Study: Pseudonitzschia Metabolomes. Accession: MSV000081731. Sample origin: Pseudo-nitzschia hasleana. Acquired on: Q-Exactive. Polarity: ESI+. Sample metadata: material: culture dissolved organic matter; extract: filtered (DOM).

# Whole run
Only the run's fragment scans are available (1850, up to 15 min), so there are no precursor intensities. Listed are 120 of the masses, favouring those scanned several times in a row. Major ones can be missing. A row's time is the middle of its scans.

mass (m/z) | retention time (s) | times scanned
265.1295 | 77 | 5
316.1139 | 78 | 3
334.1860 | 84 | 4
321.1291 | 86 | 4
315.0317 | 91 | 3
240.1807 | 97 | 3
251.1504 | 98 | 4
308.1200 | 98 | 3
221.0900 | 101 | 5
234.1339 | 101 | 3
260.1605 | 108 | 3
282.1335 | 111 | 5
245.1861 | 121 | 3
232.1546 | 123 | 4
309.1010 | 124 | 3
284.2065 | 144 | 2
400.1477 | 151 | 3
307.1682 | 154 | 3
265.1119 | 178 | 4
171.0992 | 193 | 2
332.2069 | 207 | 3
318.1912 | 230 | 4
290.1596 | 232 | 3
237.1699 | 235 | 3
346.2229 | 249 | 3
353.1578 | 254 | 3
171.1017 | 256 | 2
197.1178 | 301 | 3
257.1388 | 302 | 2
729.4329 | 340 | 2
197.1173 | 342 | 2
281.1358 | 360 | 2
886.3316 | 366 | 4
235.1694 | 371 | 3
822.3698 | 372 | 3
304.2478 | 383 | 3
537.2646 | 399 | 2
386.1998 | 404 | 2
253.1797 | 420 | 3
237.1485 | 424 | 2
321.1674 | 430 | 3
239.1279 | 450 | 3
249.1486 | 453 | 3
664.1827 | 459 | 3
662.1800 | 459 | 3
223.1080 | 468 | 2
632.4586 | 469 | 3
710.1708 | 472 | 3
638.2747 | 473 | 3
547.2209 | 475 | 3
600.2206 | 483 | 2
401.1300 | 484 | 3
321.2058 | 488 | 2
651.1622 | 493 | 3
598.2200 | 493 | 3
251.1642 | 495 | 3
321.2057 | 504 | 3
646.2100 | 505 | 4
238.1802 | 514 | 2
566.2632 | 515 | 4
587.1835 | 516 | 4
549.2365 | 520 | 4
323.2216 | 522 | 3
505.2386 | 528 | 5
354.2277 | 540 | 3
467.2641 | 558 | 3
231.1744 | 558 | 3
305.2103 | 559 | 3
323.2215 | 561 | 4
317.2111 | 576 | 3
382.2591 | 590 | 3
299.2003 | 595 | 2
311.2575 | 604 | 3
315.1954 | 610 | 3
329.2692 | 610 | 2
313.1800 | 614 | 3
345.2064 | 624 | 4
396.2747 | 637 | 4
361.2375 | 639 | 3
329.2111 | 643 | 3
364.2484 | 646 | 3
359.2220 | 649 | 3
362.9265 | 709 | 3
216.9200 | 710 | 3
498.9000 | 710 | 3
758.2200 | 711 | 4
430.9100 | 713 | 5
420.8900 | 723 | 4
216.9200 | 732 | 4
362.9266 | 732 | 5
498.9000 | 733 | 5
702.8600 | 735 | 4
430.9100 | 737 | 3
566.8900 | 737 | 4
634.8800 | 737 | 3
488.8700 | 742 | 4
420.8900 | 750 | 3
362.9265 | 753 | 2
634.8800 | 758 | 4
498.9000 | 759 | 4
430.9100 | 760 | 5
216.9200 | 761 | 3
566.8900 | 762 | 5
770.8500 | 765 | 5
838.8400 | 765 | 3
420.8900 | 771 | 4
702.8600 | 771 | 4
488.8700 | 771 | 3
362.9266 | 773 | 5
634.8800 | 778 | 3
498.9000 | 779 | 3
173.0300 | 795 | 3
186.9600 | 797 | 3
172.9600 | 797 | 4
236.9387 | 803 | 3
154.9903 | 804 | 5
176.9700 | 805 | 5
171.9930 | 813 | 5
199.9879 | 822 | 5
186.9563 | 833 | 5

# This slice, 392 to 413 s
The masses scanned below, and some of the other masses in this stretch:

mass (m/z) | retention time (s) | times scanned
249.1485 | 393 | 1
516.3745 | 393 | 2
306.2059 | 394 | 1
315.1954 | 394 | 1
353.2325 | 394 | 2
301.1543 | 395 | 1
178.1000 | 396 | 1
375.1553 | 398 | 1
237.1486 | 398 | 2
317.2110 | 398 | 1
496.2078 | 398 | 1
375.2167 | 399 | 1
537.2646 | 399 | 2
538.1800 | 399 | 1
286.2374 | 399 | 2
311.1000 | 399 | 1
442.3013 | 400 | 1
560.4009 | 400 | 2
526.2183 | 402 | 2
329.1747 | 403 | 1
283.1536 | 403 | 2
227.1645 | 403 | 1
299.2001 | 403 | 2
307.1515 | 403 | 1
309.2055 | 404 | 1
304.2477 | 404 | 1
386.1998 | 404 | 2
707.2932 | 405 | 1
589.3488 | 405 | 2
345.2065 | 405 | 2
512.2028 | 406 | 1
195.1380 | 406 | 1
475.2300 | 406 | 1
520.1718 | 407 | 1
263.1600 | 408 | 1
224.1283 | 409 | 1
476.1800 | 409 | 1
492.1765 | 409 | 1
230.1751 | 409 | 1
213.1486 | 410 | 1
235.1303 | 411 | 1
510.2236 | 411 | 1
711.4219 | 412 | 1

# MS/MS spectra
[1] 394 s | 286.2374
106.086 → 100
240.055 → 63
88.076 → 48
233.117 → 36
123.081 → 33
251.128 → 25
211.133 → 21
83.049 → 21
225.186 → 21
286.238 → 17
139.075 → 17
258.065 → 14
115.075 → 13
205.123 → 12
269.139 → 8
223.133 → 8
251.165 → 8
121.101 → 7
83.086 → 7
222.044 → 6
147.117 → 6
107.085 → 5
A weak lead: FA 12:1 amide of diethanolamine, C16H31NO3, [M+H]+. This scan alone may not settle the call. (p = 0.70).
Assigned peaks: m/z 286.238 precursor; m/z 225.186 C14H25O2+ (C2H7NO lost); m/z 147.117 C11H15+; m/z 139.075 C8H11O2+; m/z 123.081 C8H11O+; m/z 121.101 C9H13+; m/z 115.075 C6H11O2+; m/z 107.085 C8H11+; m/z 106.086 C4H12NO2+; m/z 88.076 C4H10NO+; m/z 83.086 C6H11+; m/z 83.049 C5H7O+

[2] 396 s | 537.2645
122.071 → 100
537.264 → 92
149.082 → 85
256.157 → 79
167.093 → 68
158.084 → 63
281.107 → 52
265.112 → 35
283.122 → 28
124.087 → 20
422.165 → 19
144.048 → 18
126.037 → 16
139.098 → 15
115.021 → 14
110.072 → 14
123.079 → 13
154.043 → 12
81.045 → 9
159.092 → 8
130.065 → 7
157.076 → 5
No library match. Tentative formulas, best first: C28H37N6O3S+, score 0.09. Small ions: 167.093 C7H11N4O+, 159.092 C10H11N2+, 149.082 C7H9N4+, 139.098 C6H11N4+, 130.065 C9H8N+, 124.087 C6H10N3+, 122.071 C6H8N3+, 110.072 C5H8N3+, 81.045 C4H5N2+.

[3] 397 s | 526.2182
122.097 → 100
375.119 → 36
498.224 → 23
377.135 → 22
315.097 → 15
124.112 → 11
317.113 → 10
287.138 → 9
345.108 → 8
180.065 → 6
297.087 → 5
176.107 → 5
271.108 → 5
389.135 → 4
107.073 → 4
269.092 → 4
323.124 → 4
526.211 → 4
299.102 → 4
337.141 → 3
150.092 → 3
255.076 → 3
Best ion formula, uncertain: C27H32N3O8+. (p = 0.61).
Assigned peaks: m/z 498.224 C26H32N3O7+ (CO lost); m/z 389.135 C19H21N2O7+; m/z 377.135 C18H21N2O7+; m/z 375.119 C18H19N2O7+; m/z 345.108 C17H17N2O6+; m/z 317.113 C16H17N2O5+; m/z 315.097 C16H15N2O5+; m/z 297.087 C16H13N2O4+; m/z 271.108 C15H15N2O3+; m/z 180.065 C9H10NO3+; m/z 176.107 C11H14NO+; m/z 124.112 C8H14N+; m/z 122.097 C8H12N+

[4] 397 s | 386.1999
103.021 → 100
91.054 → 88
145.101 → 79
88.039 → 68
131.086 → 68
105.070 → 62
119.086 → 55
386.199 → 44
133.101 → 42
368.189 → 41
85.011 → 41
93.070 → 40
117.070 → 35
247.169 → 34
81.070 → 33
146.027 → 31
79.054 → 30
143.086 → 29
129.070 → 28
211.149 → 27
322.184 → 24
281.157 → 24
Best ion formula, uncertain: C19H32NO5S+. (p = 0.79).
Assigned peaks: m/z 386.199 precursor; m/z 368.189 C19H30NO4S+ (H2O lost); m/z 322.184 C18H28NO2S+ (CH2O2 + H2O lost); m/z 281.157 C16H25O2S+; m/z 247.169 C16H23O2+; m/z 211.149 C16H19+; m/z 146.027 C5H8NO2S+; m/z 145.101 C11H13+; m/z 143.086 C11H11+; m/z 133.101 C10H13+; m/z 131.086 C10H11+; m/z 129.070 C10H9+; m/z 119.086 C9H11+; m/z 117.070 C9H9+; m/z 105.070 C8H9+; m/z 103.021 C4H7OS+; m/z 93.070 C7H9+; m/z 91.054 C7H7+; m/z 88.039 C3H6NO2+; m/z 85.011 C4H5S+; m/z 81.070 C6H9+; m/z 79.054 C6H7+

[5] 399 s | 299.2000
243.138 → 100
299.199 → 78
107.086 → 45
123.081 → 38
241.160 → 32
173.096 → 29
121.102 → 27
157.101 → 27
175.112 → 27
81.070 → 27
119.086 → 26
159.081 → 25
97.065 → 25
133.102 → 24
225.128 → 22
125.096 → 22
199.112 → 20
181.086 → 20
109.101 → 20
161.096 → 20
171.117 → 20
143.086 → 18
Best ion formula, uncertain: C20H27O2+. (p = 0.79).
Assigned peaks: m/z 299.199 precursor; m/z 243.138 C16H19O2+ (C4H8 lost); m/z 241.160 C17H21O+ (C3H6O lost); m/z 225.128 C16H17O+ (C4H10O lost); m/z 199.112 C14H15O+; m/z 175.112 C12H15O+; m/z 173.096 C12H13O+; m/z 171.117 C13H15+; m/z 161.096 C11H13O+; m/z 159.081 C11H11O+; m/z 157.101 C12H13+; m/z 143.086 C11H11+; m/z 133.102 C10H13+; m/z 125.096 C8H13O+; m/z 123.081 C8H11O+; m/z 121.102 C9H13+; m/z 119.086 C9H11+; m/z 109.101 C8H13+; m/z 107.086 C8H11+; m/z 97.065 C6H9O+; m/z 81.070 C6H9+

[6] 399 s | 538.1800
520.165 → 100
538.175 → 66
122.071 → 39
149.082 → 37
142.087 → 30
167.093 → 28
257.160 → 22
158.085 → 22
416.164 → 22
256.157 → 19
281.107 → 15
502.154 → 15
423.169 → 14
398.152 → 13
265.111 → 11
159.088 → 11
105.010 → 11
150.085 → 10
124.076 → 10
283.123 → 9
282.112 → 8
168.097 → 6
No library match. No formula scored well. Small ions: 149.082 C7H9N4+, 142.087 C7H12NO2+, 124.076 C7H10NO+, 122.071 C6H8N3+.

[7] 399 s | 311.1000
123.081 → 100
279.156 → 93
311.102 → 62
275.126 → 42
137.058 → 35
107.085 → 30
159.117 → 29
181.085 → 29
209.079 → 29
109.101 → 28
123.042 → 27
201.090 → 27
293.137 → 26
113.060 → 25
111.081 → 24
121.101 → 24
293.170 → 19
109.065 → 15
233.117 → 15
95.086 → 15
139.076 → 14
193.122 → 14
Best ion formula, uncertain: C15H16N2NaO4+. (p = 0.63).
Assigned peaks: m/z 311.102 precursor; m/z 201.090 C11H14NaO2+; m/z 159.117 C12H15+; m/z 139.076 C8H11O2+; m/z 137.058 C6H10NaO2+; m/z 123.081 C8H11O+; m/z 123.042 C5H8NaO2+; m/z 121.101 C9H13+; m/z 113.060 C6H9O2+; m/z 111.081 C7H11O+; m/z 109.101 C8H13+; m/z 109.065 C7H9O+; m/z 107.085 C8H11+; m/z 95.086 C7H11+

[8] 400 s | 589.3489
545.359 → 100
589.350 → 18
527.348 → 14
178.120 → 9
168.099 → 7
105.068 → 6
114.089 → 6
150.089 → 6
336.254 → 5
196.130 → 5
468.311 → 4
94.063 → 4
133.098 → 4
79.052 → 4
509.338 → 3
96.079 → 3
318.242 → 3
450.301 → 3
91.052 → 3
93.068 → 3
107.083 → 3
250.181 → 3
Best ion formula, uncertain: C32H49N2O8+. (p = 0.79).
Assigned peaks: m/z 589.350 precursor; m/z 545.359 C31H49N2O6+ (CO2 lost); m/z 527.348 C31H47N2O5+ (CH2O3 lost); m/z 336.254 C20H34NO3+

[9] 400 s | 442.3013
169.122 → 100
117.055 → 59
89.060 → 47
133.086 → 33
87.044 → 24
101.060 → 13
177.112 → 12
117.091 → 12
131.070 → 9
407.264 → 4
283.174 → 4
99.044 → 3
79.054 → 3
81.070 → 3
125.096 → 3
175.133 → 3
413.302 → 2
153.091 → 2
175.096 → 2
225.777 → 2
C20H44NO9+; most likely C20H40O9 as [M+NH4]+. No structure assigned. (p = 0.97).
Assigned peaks: m/z 407.264 C20H39O8+ (H2O + NH3 lost); m/z 177.112 C8H17O4+; m/z 169.122 C10H17O2+; m/z 133.086 C6H13O3+; m/z 131.070 C6H11O3+; m/z 117.091 C6H13O2+; m/z 117.055 C5H9O3+; m/z 101.060 C5H9O2+; m/z 89.060 C4H9O2+; m/z 87.044 C4H7O2+

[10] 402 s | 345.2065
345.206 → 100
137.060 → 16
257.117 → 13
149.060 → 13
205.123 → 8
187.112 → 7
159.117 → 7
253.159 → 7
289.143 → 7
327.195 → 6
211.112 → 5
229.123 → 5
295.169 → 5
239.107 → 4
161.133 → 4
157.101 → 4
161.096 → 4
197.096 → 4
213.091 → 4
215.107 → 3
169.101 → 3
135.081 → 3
The ion is C21H29O4+. (p = 1.00).
Assigned peaks: m/z 345.206 precursor; m/z 327.195 C21H27O3+ (H2O lost); m/z 295.169 C20H23O2+; m/z 289.143 C17H21O4+ (C4H8 lost); m/z 257.117 C16H17O3+ (C5H12O lost); m/z 253.159 C18H21O+ (C3H8O3 lost); m/z 229.123 C15H17O2+; m/z 215.107 C14H15O2+; m/z 213.091 C14H13O2+; m/z 211.112 C15H15O+; m/z 205.123 C13H17O2+; m/z 197.096 C14H13O+; m/z 187.112 C13H15O+; m/z 169.101 C13H13+; m/z 161.133 C12H17+; m/z 161.096 C11H13O+; m/z 159.117 C12H15+; m/z 157.101 C12H13+; m/z 149.060 C9H9O2+; m/z 137.060 C8H9O2+; m/z 135.081 C9H11O+

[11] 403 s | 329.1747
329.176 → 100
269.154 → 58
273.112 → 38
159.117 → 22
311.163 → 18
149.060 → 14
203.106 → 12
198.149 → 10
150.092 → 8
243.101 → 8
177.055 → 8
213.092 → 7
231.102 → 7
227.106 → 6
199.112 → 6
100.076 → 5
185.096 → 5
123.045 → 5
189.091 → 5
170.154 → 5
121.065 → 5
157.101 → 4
The ion is C20H25O4+. (p = 1.00).
Assigned peaks: m/z 329.176 precursor; m/z 273.112 C16H17O4+ (C4H8 lost); m/z 269.154 C18H21O2+ (C2H4O2 lost); m/z 243.101 C15H15O3+ (C5H10O lost); m/z 231.102 C14H15O3+ (C6H10O lost); m/z 227.106 C15H15O2+; m/z 213.092 C14H13O2+; m/z 203.106 C13H15O2+; m/z 199.112 C14H15O+; m/z 189.091 C12H13O2+; m/z 185.096 C13H13O+; m/z 177.055 C10H9O3+; m/z 159.117 C12H15+; m/z 157.101 C12H13+; m/z 149.060 C9H9O2+; m/z 123.045 C7H7O2+; m/z 121.065 C8H9O+

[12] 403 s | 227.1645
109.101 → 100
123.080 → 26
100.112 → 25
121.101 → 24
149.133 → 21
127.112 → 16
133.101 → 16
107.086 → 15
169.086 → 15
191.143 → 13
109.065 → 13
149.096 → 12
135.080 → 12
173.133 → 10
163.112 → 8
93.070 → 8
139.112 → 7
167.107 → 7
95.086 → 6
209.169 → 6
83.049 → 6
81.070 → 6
The ion is C13H23O3+. (p = 0.97).
Assigned peaks: m/z 191.143 C13H19O+ (2 H2O lost); m/z 173.133 C13H17+ (3 H2O lost); m/z 169.086 C9H13O3+ (C4H10 lost); m/z 167.107 C10H15O2+ (C3H8O lost); m/z 163.112 C11H15O+; m/z 149.133 C11H17+ (C2H6O3 lost); m/z 149.096 C10H13O+; m/z 139.112 C9H15O+ (C4H8O2 lost); m/z 133.101 C10H13+; m/z 127.112 C8H15O+; m/z 123.080 C8H11O+; m/z 121.101 C9H13+; m/z 109.101 C8H13+; m/z 109.065 C7H9O+; m/z 107.086 C8H11+; m/z 95.086 C7H11+; m/z 93.070 C7H9+; m/z 83.049 C5H7O+; m/z 81.070 C6H9+

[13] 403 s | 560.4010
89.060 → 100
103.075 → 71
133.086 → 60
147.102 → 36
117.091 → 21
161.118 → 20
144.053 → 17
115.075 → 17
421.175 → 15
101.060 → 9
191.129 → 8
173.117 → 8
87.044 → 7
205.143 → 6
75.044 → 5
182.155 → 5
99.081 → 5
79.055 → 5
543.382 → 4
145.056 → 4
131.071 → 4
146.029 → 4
C26H58NO11+; most likely C26H54O11 as [M+NH4]+. No structure assigned. (p = 0.94). Likely class: Organooxygen compounds.
Assigned peaks: m/z 205.143 C10H21O4+; m/z 191.129 C9H19O4+; m/z 182.155 C11H20NO+; m/z 173.117 C9H17O3+; m/z 161.118 C8H17O3+; m/z 147.102 C7H15O3+; m/z 133.086 C6H13O3+; m/z 117.091 C6H13O2+; m/z 115.075 C6H11O2+; m/z 103.075 C5H11O2+; m/z 101.060 C5H9O2+; m/z 99.081 C6H11O+; m/z 89.060 C4H9O2+; m/z 87.044 C4H7O2+; m/z 79.055 C6H7+; m/z 75.044 C3H7O2+

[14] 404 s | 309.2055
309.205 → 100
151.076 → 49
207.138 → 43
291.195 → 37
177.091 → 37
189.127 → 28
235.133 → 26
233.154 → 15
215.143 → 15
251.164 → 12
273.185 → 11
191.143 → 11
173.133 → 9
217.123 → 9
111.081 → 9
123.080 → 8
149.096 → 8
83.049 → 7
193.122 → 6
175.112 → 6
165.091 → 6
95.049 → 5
Best ion formula, uncertain: C18H29O4+. Another ion of the same compound would help confirm this. (p = 0.86).
Assigned peaks: m/z 309.205 precursor; m/z 291.195 C18H27O3+ (H2O lost); m/z 273.185 C18H25O2+ (2 H2O lost); m/z 251.164 C15H23O3+ (C3H6O lost); m/z 235.133 C14H19O3+ (C4H10O lost); m/z 233.154 C15H21O2+ (C3H8O2 lost); m/z 215.143 C15H19O+; m/z 207.138 C13H19O2+; m/z 193.122 C12H17O2+; m/z 191.143 C13H19O+; m/z 189.127 C13H17O+; m/z 177.091 C11H13O2+; m/z 175.112 C12H15O+; m/z 173.133 C13H17+; m/z 165.091 C10H13O2+; m/z 151.076 C9H11O2+; m/z 149.096 C10H13O+; m/z 123.080 C8H11O+; m/z 111.081 C7H11O+; m/z 95.049 C6H7O+; m/z 83.049 C5H7O+

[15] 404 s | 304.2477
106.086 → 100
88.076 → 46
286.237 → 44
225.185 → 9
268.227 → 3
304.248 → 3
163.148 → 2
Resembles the [M+H]+ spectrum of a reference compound (O=C(CCCCCCCCCO)N(CCO)CCO, m/z 276.2169); the precursor differs by +C2H4. 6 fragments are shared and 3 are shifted. Formula C16H33NO4, [M+H]+. The link is tentative.
Assigned peaks: m/z 304.248 precursor; m/z 286.237 C16H32NO3+ (H2O lost); m/z 268.227 C16H30NO2+ (2 H2O lost); m/z 163.148 C12H19+; m/z 106.086 C4H12NO2+; m/z 88.076 C4H10NO+

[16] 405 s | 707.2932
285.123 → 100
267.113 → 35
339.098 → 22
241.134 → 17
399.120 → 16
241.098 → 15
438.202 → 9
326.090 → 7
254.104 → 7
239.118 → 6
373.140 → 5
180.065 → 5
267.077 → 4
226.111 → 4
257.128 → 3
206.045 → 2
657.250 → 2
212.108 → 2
Best ion formula, uncertain: C36H43N4O11+. (p = 0.61).
Assigned peaks: m/z 438.202 C24H28N3O5+; m/z 399.120 C20H19N2O7+; m/z 373.140 C19H21N2O6+; m/z 339.098 C18H15N2O5+; m/z 285.123 C16H17N2O3+; m/z 267.113 C16H15N2O2+; m/z 241.134 C15H17N2O+; m/z 241.098 C14H13N2O2+; m/z 239.118 C15H15N2O+; m/z 180.065 C9H10NO3+

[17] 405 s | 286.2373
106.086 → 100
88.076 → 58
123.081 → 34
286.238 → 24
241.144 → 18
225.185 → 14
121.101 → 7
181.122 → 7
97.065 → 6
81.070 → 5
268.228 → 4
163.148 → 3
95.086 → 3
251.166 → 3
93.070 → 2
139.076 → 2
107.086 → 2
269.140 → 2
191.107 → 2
Appears at about the same time as scan 15, and the two masses fit one molecule, C16H33NO4, as [M+H]+ there and [M+H-H2O]+ here. That would make the ion C16H32NO3+.
Assigned peaks: m/z 286.238 precursor; m/z 225.185 C14H25O2+ (C2H7NO lost); m/z 123.081 C8H11O+; m/z 121.101 C9H13+; m/z 106.086 C4H12NO2+; m/z 97.065 C6H9O+; m/z 88.076 C4H10NO+; m/z 81.070 C6H9+

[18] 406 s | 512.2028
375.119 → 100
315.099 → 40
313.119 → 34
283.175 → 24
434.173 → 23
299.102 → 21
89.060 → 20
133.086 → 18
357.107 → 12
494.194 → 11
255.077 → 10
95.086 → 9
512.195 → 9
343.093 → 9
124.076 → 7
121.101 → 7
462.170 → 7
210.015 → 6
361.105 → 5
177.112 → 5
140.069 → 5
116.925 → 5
C26H30N3O8+; most likely C26H29N3O8 as [M+H]+. No structure assigned. (p = 0.82).
Assigned peaks: m/z 494.194 C26H28N3O7+ (H2O lost); m/z 375.119 C18H19N2O7+; m/z 357.107 C18H17N2O6+; m/z 343.093 C17H15N2O6+; m/z 313.119 C17H17N2O4+; m/z 299.102 C16H15N2O4+; m/z 255.077 C14H11N2O3+; m/z 210.015 C7H4N3O5+; m/z 177.112 C8H17O4+; m/z 133.086 C6H13O3+; m/z 124.076 C7H10NO+; m/z 121.101 C9H13+; m/z 95.086 C7H11+; m/z 89.060 C4H9O2+

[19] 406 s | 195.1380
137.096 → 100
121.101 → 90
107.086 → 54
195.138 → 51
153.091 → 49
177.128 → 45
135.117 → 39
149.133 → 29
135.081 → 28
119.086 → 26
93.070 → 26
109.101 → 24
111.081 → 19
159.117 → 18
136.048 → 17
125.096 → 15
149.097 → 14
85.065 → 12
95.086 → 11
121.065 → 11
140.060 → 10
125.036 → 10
The ion is C12H19O2+. (p = 1.00).
Assigned peaks: m/z 195.138 precursor; m/z 177.128 C12H17O+ (H2O lost); m/z 159.117 C12H15+ (2 H2O lost); m/z 153.091 C9H13O2+ (C3H6 lost); m/z 149.133 C11H17+ (CH2O2 lost); m/z 149.097 C10H13O+ (C2H6O lost); m/z 137.096 C9H13O+ (C3H6O lost); m/z 135.117 C10H15+ (C2H4O2 lost); m/z 135.081 C9H11O+ (C3H8O lost); m/z 125.096 C8H13O+ (C4H6O lost); m/z 121.101 C9H13+ (C3H6O2 lost); m/z 121.065 C8H9O+ (C4H10O lost); m/z 119.086 C9H11+ (C3H8O2 lost); m/z 111.081 C7H11O+ (C5H8O lost); m/z 109.101 C8H13+ (C4H6O2 lost); m/z 107.086 C8H11+ (C4H8O2 lost); m/z 95.086 C7H11+; m/z 93.070 C7H9+; m/z 85.065 C5H9O+

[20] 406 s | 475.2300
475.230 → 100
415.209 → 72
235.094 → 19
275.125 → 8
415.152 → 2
C24H36NaO8+; most likely C24H36O8 as [M+Na]+. No structure assigned. (p = 0.98).
Ranked candidates for C24H36O8 [M+Na]+: Botcinin J, CCCCCCC(=O)C=CC(=O)OC1C(C)OC2(C)C(OC(C)=O)C(C)C(=O)OC2C1C 6%; Forskolin J, C=CC1(C)CC(=O)C2(O)C(C)(O1)C(OC(C)=O)C(OC(C)=O)C1C(C)(C)CCC(O)C12C 4%; something else 90%
Assigned peaks: m/z 475.230 precursor; m/z 415.209 C22H32NaO6+ (C2H4O2 lost); m/z 275.125 C14H20NaO4+; m/z 235.094 C11H16NaO4+

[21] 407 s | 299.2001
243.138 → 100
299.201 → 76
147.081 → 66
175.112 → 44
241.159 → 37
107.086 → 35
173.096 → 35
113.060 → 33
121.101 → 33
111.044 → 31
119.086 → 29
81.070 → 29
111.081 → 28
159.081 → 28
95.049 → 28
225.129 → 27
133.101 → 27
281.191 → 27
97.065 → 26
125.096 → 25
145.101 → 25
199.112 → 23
Best ion formula, uncertain: C20H27O2+. (p = 0.78).
Assigned peaks: m/z 299.201 precursor; m/z 281.191 C20H25O+ (H2O lost); m/z 243.138 C16H19O2+ (C4H8 lost); m/z 241.159 C17H21O+ (C3H6O lost); m/z 199.112 C14H15O+; m/z 175.112 C12H15O+; m/z 173.096 C12H13O+; m/z 159.081 C11H11O+; m/z 147.081 C10H11O+; m/z 145.101 C11H13+; m/z 133.101 C10H13+; m/z 125.096 C8H13O+; m/z 121.101 C9H13+; m/z 119.086 C9H11+; m/z 113.060 C6H9O2+; m/z 111.081 C7H11O+; m/z 111.044 C6H7O2+; m/z 107.086 C8H11+; m/z 97.065 C6H9O+; m/z 95.049 C6H7O+; m/z 81.070 C6H9+

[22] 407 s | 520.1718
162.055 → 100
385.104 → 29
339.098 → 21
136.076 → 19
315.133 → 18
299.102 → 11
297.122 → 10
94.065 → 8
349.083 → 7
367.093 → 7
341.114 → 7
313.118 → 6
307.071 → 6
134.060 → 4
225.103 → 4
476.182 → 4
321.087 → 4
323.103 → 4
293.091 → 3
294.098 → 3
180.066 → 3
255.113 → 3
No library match. Tentative formulas, best first: C27H26N3O8+, score 0.22. Small ions: 136.076 C8H10NO+, 94.065 C6H8N+. Possible markers: 136.076 (tyrosine immonium).

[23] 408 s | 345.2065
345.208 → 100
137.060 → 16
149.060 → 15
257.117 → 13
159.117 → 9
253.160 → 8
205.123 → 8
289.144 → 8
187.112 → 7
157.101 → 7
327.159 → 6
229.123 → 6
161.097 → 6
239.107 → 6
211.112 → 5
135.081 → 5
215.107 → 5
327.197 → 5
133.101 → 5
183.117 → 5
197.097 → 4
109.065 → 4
The ion is C21H29O4+. (p = 1.00).
Assigned peaks: m/z 345.208 precursor; m/z 327.197 C21H27O3+ (H2O lost); m/z 289.144 C17H21O4+ (C4H8 lost); m/z 257.117 C16H17O3+ (C5H12O lost); m/z 253.160 C18H21O+ (C3H8O3 lost); m/z 229.123 C15H17O2+; m/z 215.107 C14H15O2+; m/z 211.112 C15H15O+; m/z 205.123 C13H17O2+; m/z 197.097 C14H13O+; m/z 187.112 C13H15O+; m/z 183.117 C14H15+; m/z 161.097 C11H13O+; m/z 159.117 C12H15+; m/z 157.101 C12H13+; m/z 149.060 C9H9O2+; m/z 137.060 C8H9O2+; m/z 135.081 C9H11O+; m/z 133.101 C10H13+; m/z 109.065 C7H9O+

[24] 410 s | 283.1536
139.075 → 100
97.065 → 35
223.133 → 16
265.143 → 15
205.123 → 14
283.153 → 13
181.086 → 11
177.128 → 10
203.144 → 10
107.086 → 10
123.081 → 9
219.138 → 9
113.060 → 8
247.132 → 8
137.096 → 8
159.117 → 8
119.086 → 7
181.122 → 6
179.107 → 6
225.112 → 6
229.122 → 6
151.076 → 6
The ion is C15H23O5+. (p = 1.00).
Assigned peaks: m/z 283.153 precursor; m/z 265.143 C15H21O4+ (H2O lost); m/z 247.132 C15H19O3+ (2 H2O lost); m/z 229.122 C15H17O2+ (3 H2O lost); m/z 225.112 C12H17O4+ (C3H6O lost); m/z 223.133 C13H19O3+ (C2H4O2 lost); m/z 219.138 C14H19O2+ (CH2O2 + H2O lost); m/z 205.123 C13H17O2+ (C2H6O3 lost); m/z 203.144 C14H19O+ (CH4O4 lost); m/z 181.122 C11H17O2+; m/z 181.086 C10H13O3+; m/z 179.107 C11H15O2+; m/z 177.128 C12H17O+; m/z 159.117 C12H15+; m/z 151.076 C9H11O2+; m/z 139.075 C8H11O2+; m/z 137.096 C9H13O+; m/z 123.081 C8H11O+; m/z 119.086 C9H11+; m/z 113.060 C6H9O2+; m/z 107.086 C8H11+; m/z 97.065 C6H9O+

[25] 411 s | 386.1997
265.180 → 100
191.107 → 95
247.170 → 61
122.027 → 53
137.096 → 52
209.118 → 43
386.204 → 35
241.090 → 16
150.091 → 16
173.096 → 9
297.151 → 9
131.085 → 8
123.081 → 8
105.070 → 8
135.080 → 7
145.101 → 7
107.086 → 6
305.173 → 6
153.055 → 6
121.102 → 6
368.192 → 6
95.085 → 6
C19H32NO5S+; most likely C19H31NO5S as [M+H]+. No structure assigned. (p = 0.83).
Assigned peaks: m/z 386.204 precursor; m/z 297.151 C16H25O3S+ (C3H7NO2 lost); m/z 265.180 C16H25O3+; m/z 247.170 C16H23O2+; m/z 241.090 C12H17O3S+; m/z 209.118 C12H17O3+; m/z 191.107 C12H15O2+; m/z 173.096 C12H13O+; m/z 153.055 C8H9O3+; m/z 150.091 C9H12NO+; m/z 145.101 C11H13+; m/z 137.096 C9H13O+; m/z 135.080 C9H11O+; m/z 131.085 C10H11+; m/z 123.081 C8H11O+; m/z 122.027 C3H8NO2S+; m/z 121.102 C9H13+; m/z 107.086 C8H11+; m/z 105.070 C8H9+; m/z 95.085 C7H11+

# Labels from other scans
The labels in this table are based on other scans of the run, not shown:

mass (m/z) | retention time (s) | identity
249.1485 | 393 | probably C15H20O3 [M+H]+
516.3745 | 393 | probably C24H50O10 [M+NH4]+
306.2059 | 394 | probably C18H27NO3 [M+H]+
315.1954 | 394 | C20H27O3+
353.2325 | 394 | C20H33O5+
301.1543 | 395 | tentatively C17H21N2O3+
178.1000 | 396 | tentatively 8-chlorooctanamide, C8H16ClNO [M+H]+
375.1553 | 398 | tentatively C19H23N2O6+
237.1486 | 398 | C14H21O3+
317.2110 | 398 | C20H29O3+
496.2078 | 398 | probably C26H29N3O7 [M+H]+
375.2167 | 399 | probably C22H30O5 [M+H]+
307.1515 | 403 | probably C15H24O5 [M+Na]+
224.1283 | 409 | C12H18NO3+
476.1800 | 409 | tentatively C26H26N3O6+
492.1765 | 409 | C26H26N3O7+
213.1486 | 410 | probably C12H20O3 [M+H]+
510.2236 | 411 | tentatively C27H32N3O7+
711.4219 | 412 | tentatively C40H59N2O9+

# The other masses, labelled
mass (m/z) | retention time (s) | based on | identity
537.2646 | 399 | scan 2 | unknown
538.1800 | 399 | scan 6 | unknown
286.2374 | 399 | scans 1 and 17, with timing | tentatively FA 12:1 amide of diethanolamine, C16H31NO3 [M+H]+, usually a lab contaminant, though it may just be [M+H-H2O]+ of the molecule that gives 304.2477 (C16H33NO4)
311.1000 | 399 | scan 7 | tentatively C15H16N2NaO4+
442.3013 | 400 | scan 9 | probably C20H40O9 [M+NH4]+
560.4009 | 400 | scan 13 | probably C26H54O11 [M+NH4]+
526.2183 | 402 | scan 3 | tentatively C27H32N3O8+
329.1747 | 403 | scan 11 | C20H25O4+
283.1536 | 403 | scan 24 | C15H23O5+
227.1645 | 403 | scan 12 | C13H23O3+
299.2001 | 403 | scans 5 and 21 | tentatively C20H27O2+
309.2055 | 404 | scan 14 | tentatively C18H29O4+
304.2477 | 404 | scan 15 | probably C16H33NO4 [M+H]+
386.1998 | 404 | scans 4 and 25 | probably C19H31NO5S [M+H]+
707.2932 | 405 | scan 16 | tentatively C36H43N4O11+
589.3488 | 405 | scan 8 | tentatively C32H49N2O8+
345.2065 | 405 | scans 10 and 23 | C21H29O4+
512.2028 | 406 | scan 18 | probably C26H29N3O8 [M+H]+
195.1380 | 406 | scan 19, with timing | probably [M+H-H2O]+ of the molecule that gives 213.1486 (C12H20O3)
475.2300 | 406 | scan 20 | probably C24H36O8 [M+Na]+
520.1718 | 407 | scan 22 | unknown
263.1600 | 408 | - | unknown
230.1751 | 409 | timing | probably [M+NH4]+ of the molecule that gives 213.1486 (C12H20O3)
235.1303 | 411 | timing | probably [M+Na]+ of the molecule that gives 213.1486 (C12H20O3)

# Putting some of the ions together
- At 410 s, 4 masses probably come from one molecule, C12H20O3: 213.1486 [M+H]+, 235.1303 [M+Na]+, 230.1751 [M+NH4]+ and 195.1380 [M+H-H2O]+.